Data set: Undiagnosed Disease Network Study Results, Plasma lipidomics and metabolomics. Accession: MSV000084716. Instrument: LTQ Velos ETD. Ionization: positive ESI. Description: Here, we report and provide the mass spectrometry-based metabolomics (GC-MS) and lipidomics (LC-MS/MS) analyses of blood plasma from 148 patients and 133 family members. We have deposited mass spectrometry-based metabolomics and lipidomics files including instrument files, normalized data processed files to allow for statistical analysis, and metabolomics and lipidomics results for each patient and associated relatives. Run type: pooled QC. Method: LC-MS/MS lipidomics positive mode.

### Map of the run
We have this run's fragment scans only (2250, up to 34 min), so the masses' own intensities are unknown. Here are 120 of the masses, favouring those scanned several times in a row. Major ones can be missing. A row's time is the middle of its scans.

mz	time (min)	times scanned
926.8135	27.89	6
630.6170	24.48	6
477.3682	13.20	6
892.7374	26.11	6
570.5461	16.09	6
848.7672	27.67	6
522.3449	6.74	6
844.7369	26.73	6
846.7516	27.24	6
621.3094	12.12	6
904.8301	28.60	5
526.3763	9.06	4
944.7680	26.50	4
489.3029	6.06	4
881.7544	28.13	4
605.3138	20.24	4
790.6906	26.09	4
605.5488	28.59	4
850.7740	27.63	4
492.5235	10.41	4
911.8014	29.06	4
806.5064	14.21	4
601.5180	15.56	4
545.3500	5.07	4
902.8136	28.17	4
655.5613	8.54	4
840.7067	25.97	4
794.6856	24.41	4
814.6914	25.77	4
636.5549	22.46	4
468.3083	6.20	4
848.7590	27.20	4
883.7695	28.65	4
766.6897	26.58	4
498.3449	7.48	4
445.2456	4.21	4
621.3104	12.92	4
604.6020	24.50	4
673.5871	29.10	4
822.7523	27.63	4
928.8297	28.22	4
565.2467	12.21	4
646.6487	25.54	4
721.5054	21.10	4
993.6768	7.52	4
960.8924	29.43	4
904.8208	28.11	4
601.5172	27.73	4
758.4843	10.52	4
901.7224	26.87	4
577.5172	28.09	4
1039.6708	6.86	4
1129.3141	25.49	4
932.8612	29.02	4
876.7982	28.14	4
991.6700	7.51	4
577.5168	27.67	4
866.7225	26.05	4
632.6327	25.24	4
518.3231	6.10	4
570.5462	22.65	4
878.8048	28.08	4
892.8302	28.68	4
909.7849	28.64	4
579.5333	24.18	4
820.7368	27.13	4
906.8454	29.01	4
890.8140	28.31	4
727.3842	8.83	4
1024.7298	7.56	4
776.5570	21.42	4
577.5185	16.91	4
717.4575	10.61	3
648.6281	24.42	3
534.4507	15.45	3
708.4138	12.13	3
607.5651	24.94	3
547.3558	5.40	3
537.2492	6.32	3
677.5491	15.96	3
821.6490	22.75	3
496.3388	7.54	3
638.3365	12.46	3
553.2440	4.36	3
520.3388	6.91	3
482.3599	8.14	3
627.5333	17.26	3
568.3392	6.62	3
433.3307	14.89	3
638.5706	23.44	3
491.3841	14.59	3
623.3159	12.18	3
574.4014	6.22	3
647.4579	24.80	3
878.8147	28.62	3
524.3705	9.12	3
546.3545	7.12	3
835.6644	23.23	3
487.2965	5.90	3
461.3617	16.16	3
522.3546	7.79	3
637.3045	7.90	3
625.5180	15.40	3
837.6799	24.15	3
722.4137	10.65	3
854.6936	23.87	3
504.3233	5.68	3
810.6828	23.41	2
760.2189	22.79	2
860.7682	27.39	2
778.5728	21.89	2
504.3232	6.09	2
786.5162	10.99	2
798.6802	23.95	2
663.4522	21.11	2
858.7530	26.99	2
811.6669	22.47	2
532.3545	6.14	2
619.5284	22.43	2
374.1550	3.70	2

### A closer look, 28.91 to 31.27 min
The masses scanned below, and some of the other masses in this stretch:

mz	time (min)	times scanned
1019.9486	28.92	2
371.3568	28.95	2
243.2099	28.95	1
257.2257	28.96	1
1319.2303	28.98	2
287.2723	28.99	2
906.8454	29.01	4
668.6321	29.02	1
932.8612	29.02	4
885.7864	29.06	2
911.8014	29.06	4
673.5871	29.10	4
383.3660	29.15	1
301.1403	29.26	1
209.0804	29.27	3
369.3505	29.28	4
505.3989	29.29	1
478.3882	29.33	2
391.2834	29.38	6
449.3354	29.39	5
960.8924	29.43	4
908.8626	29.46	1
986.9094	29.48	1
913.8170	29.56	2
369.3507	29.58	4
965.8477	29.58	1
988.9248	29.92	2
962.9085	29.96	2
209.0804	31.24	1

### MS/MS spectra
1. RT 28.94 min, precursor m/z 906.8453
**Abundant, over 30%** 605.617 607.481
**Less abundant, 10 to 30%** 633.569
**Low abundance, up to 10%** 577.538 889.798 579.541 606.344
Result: Tentative composition C57H112NO6+. Some main peaks are unassigned, so the spectrum may be mixed.

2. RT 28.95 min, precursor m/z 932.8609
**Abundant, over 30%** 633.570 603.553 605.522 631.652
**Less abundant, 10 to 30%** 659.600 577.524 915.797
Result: The ion is C59H114NO6+. (p = 0.97). Likely class: Glycerolipids. A better scan would help confirm this.
Peak assignments: 603.553 C36H75O6+ | 633.570 C40H75NO4+• | 659.600 C43H79O4+

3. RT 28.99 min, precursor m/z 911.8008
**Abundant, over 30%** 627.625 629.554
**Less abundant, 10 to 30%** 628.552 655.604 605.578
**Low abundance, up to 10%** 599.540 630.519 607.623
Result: The ion is C57H108NaO6+. A better scan would help confirm this.

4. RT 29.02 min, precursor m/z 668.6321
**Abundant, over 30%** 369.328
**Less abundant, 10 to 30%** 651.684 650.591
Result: Tentative composition C45H82NO2+. A better scan would help confirm this. Some main peaks are unassigned, so the spectrum may be mixed.

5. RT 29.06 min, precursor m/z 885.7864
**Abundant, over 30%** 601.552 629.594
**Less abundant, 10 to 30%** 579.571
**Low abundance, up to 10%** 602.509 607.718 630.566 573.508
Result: Likely formula C55H106O6 ([M+Na]+, ion C55H106NaO6+). (p = 0.92). Likely class: Glycerolipids. A better scan would help confirm this.
Peak assignments: 573.508 C34H69O6+ | 579.571 C38H75O3+

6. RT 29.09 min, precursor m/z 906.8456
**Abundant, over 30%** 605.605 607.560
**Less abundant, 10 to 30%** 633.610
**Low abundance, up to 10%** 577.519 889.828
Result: Tentative composition C57H112NO6+.

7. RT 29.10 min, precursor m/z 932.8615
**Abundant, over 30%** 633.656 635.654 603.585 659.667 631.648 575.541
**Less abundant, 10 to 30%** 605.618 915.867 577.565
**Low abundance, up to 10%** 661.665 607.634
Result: Tentative composition C59H114NO6+. (p = 0.80).
Peak assignments: 575.541 C38H71O3+ | 633.656 C43H85O2+ | 659.667 C45H87O2+

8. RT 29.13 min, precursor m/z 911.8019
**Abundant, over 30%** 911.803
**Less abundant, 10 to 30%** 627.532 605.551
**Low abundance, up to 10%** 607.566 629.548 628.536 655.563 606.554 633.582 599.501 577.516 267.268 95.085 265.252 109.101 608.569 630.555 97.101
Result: Likely formula C57H108O6 ([M+Na]+, ion C57H108NaO6+). (p = 0.87). Likely class: Glycerolipids.
Peak assignments: 95.085 C7H11+ | 109.101 C8H13+ | 265.252 C18H33O+ | 267.268 C18H35O+ | 599.501 C37H68NaO4+ | 605.551 C39H73O4+ | 627.532 C39H72NaO4+ | 655.563 C41H76NaO4+ | 911.803 precursor

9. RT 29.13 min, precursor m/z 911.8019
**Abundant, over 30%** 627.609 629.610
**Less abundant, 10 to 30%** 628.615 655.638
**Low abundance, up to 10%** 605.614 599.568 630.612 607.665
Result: Likely formula C57H108O6 ([M+Na]+, ion C57H108NaO6+). (p = 0.81). Likely class: Glycerolipids. A better scan would help confirm this.
Peak assignments: 627.609 C43H79O2+ | 629.610 C39H81O5+

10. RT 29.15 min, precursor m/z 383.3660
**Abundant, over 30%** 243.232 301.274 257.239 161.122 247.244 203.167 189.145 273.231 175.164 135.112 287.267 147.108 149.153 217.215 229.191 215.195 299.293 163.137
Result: The ion is C28H47+. A better scan would help confirm this. Some main peaks are unassigned, so the spectrum may be mixed.

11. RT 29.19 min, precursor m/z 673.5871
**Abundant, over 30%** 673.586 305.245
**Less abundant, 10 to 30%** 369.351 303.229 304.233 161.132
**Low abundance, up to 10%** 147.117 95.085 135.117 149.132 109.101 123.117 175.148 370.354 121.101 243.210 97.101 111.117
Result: A weak lead: CE 18:1, C45H78O2, [M+Na]+. (p = 0.51).
Peak assignments: 95.085 C7H11+ | 109.101 C8H13+ | 121.101 C9H13+ | 123.117 C9H15+ | 135.117 C10H15+ | 147.117 C11H15+ | 149.132 C11H17+ | 161.132 C12H17+ | 175.148 C13H19+ | 303.229 C18H32NaO2+ | 305.245 C18H34NaO2+ | 369.351 C27H45+ | 673.586 precursor

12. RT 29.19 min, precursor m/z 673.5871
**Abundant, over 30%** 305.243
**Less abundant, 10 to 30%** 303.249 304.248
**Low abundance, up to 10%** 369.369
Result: Tentative composition C42H77N2O4+. (p = 0.62).
Peak assignments: 304.248 C16H34NO4+ | 305.243 C15H33N2O4+

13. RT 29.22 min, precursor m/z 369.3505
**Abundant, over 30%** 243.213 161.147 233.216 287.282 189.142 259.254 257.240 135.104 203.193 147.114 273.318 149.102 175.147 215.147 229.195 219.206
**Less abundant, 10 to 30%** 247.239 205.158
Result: Tentative composition C27H45+. A better scan would help confirm this. Some main peaks are unassigned, so the spectrum may be mixed.

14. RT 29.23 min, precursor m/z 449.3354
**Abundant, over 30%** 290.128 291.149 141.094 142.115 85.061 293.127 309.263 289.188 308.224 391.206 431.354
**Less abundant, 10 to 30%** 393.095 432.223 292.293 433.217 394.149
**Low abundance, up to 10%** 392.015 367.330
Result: Tentative composition C26H45N2O4+. A better scan would help confirm this.

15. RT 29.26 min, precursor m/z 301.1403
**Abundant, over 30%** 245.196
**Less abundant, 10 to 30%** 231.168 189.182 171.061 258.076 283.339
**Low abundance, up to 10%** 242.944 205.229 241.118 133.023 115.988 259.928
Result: Tentative composition C16H22NaO4+. A better scan would help confirm this.

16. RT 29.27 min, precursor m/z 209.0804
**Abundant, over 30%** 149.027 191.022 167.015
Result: Tentative composition C11H13O4+. Some main peaks are unassigned, so the spectrum may be mixed.

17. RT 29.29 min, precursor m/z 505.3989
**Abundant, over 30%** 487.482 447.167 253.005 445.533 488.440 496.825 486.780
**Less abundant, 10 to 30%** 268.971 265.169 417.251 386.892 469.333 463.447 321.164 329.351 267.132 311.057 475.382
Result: Tentative composition C30H53N2O4+. A better scan would help confirm this. Some main peaks are unassigned, so the spectrum may be mixed.

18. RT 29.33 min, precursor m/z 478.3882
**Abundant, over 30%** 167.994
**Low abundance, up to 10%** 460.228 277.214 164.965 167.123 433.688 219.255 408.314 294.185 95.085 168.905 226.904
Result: Tentative composition C29H52NO4+. A better scan would help confirm this.

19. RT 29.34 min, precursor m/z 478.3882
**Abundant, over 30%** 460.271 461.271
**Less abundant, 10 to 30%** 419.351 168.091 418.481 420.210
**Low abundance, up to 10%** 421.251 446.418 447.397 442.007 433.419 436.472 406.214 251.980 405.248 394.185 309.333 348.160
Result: Tentative composition C29H52NO4+. A better scan would help confirm this. Some main peaks are unassigned, so the spectrum may be mixed.

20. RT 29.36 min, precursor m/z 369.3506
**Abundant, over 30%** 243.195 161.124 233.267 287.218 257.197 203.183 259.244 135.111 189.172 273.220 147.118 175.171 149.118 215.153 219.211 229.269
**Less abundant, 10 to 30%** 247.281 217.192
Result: Tentative composition C27H45+. A better scan would help confirm this. Some main peaks are unassigned, so the spectrum may be mixed.

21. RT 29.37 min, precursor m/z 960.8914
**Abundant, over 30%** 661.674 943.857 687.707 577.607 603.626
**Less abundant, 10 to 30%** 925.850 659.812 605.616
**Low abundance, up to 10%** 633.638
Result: The ion is C61H118NO6+. A better scan would help confirm this.

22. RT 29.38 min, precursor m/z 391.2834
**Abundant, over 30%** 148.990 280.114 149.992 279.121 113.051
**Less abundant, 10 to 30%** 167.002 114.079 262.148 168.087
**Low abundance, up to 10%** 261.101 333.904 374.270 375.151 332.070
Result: Tentative composition C24H39O4+. A better scan would help confirm this. Some main peaks are unassigned, so the spectrum may be mixed.

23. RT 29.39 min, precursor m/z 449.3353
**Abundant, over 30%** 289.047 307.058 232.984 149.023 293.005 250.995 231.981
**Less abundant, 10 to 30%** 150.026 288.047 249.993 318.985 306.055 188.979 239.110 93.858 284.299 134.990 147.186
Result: Tentative composition C26H45N2O4+. A better scan would help confirm this. Some main peaks are unassigned, so the spectrum may be mixed.

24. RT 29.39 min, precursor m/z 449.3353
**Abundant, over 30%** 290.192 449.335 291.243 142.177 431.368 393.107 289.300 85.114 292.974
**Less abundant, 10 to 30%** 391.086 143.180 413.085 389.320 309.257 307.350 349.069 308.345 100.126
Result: Tentative composition C26H45N2O4+. A better scan would help confirm this. Some main peaks are unassigned, so the spectrum may be mixed.

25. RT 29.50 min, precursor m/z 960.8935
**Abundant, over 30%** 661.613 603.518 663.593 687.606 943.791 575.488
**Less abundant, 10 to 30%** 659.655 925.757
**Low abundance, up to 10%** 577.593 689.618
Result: The ion is C61H118NO6+. (p = 0.97). Likely class: Glycerolipids. A better scan would help confirm this.
Peak assignments: 575.488 C36H65NO4+• | 577.593 C39H77O2+ | 661.613 C43H81O4+ | 663.593 C42H79O5+

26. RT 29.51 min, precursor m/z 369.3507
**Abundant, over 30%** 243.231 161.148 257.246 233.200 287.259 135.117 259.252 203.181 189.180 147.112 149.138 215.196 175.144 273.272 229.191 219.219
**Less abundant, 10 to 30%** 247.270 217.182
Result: Tentative composition C27H45+. A better scan would help confirm this. Some main peaks are unassigned, so the spectrum may be mixed.

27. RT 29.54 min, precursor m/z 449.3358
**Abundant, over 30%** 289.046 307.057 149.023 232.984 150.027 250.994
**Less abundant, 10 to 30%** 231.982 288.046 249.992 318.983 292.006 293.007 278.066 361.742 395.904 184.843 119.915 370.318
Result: Tentative composition C26H45N2O4+. A better scan would help confirm this. Some main peaks are unassigned, so the spectrum may be mixed.

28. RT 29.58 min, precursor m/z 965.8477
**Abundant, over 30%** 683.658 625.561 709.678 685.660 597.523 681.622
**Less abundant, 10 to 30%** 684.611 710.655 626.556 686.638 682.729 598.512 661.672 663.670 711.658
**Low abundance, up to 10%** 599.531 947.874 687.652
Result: Tentative composition C61H114NaO6+.
Peak assignments: 683.658 C43H87O5+ | 687.652 C42H87O6+

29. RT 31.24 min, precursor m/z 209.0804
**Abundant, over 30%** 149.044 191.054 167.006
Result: The ion is C11H13O4+. A better scan would help confirm this. Some main peaks are unassigned, so the spectrum may be mixed.

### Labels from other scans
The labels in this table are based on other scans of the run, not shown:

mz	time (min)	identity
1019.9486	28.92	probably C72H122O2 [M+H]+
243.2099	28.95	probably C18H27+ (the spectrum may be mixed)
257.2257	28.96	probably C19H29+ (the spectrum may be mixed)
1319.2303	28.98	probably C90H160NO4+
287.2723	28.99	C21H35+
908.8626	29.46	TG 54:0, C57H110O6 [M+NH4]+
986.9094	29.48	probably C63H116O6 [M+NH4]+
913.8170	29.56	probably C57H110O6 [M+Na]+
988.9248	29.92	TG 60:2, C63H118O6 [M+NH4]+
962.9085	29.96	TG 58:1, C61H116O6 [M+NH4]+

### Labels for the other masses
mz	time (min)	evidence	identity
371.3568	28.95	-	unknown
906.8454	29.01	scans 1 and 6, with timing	probably [M+NH4]+ of the molecule that gives 911.8014 (C57H108O6)
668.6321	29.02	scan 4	tentatively C45H82NO2+ (the spectrum may be mixed)
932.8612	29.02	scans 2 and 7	probably C59H114NO6+
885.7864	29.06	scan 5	probably C55H106O6 [M+Na]+
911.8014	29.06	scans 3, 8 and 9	probably C57H108O6 [M+Na]+
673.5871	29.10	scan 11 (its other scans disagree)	tentatively CE 18:1, C45H78O2 [M+Na]+
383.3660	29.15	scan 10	probably C28H47+ (the spectrum may be mixed)
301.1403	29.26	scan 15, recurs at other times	tentatively C16H22NaO4+ (perhaps background, or a peak's tail)
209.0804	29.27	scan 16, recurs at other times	tentatively C11H13O4+ (the spectrum may be mixed) (perhaps background, or a peak's tail)
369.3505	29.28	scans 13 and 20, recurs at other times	tentatively C27H45+ (the spectrum may be mixed) (perhaps background, or a peak's tail)
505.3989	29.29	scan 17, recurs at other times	tentatively C30H53N2O4+ (the spectrum may be mixed) (perhaps background, or a peak's tail)
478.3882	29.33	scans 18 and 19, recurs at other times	tentatively C29H52NO4+ (perhaps background, or a peak's tail)
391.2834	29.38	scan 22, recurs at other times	tentatively C24H39O4+ (the spectrum may be mixed) (perhaps background, or a peak's tail)
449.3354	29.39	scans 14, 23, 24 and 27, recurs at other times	tentatively C26H45N2O4+ (perhaps background, or a peak's tail)
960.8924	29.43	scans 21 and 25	probably C61H118NO6+
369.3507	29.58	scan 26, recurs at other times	tentatively C27H45+ (the spectrum may be mixed) (perhaps background, or a peak's tail)
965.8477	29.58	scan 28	tentatively C61H114NaO6+
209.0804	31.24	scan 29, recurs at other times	probably C11H13O4+ (the spectrum may be mixed) (perhaps background, or a peak's tail)

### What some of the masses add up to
- At 29.06 min, 2 masses probably come from one molecule, C57H108O6: 911.8014 [M+Na]+ and 906.8454 [M+NH4]+.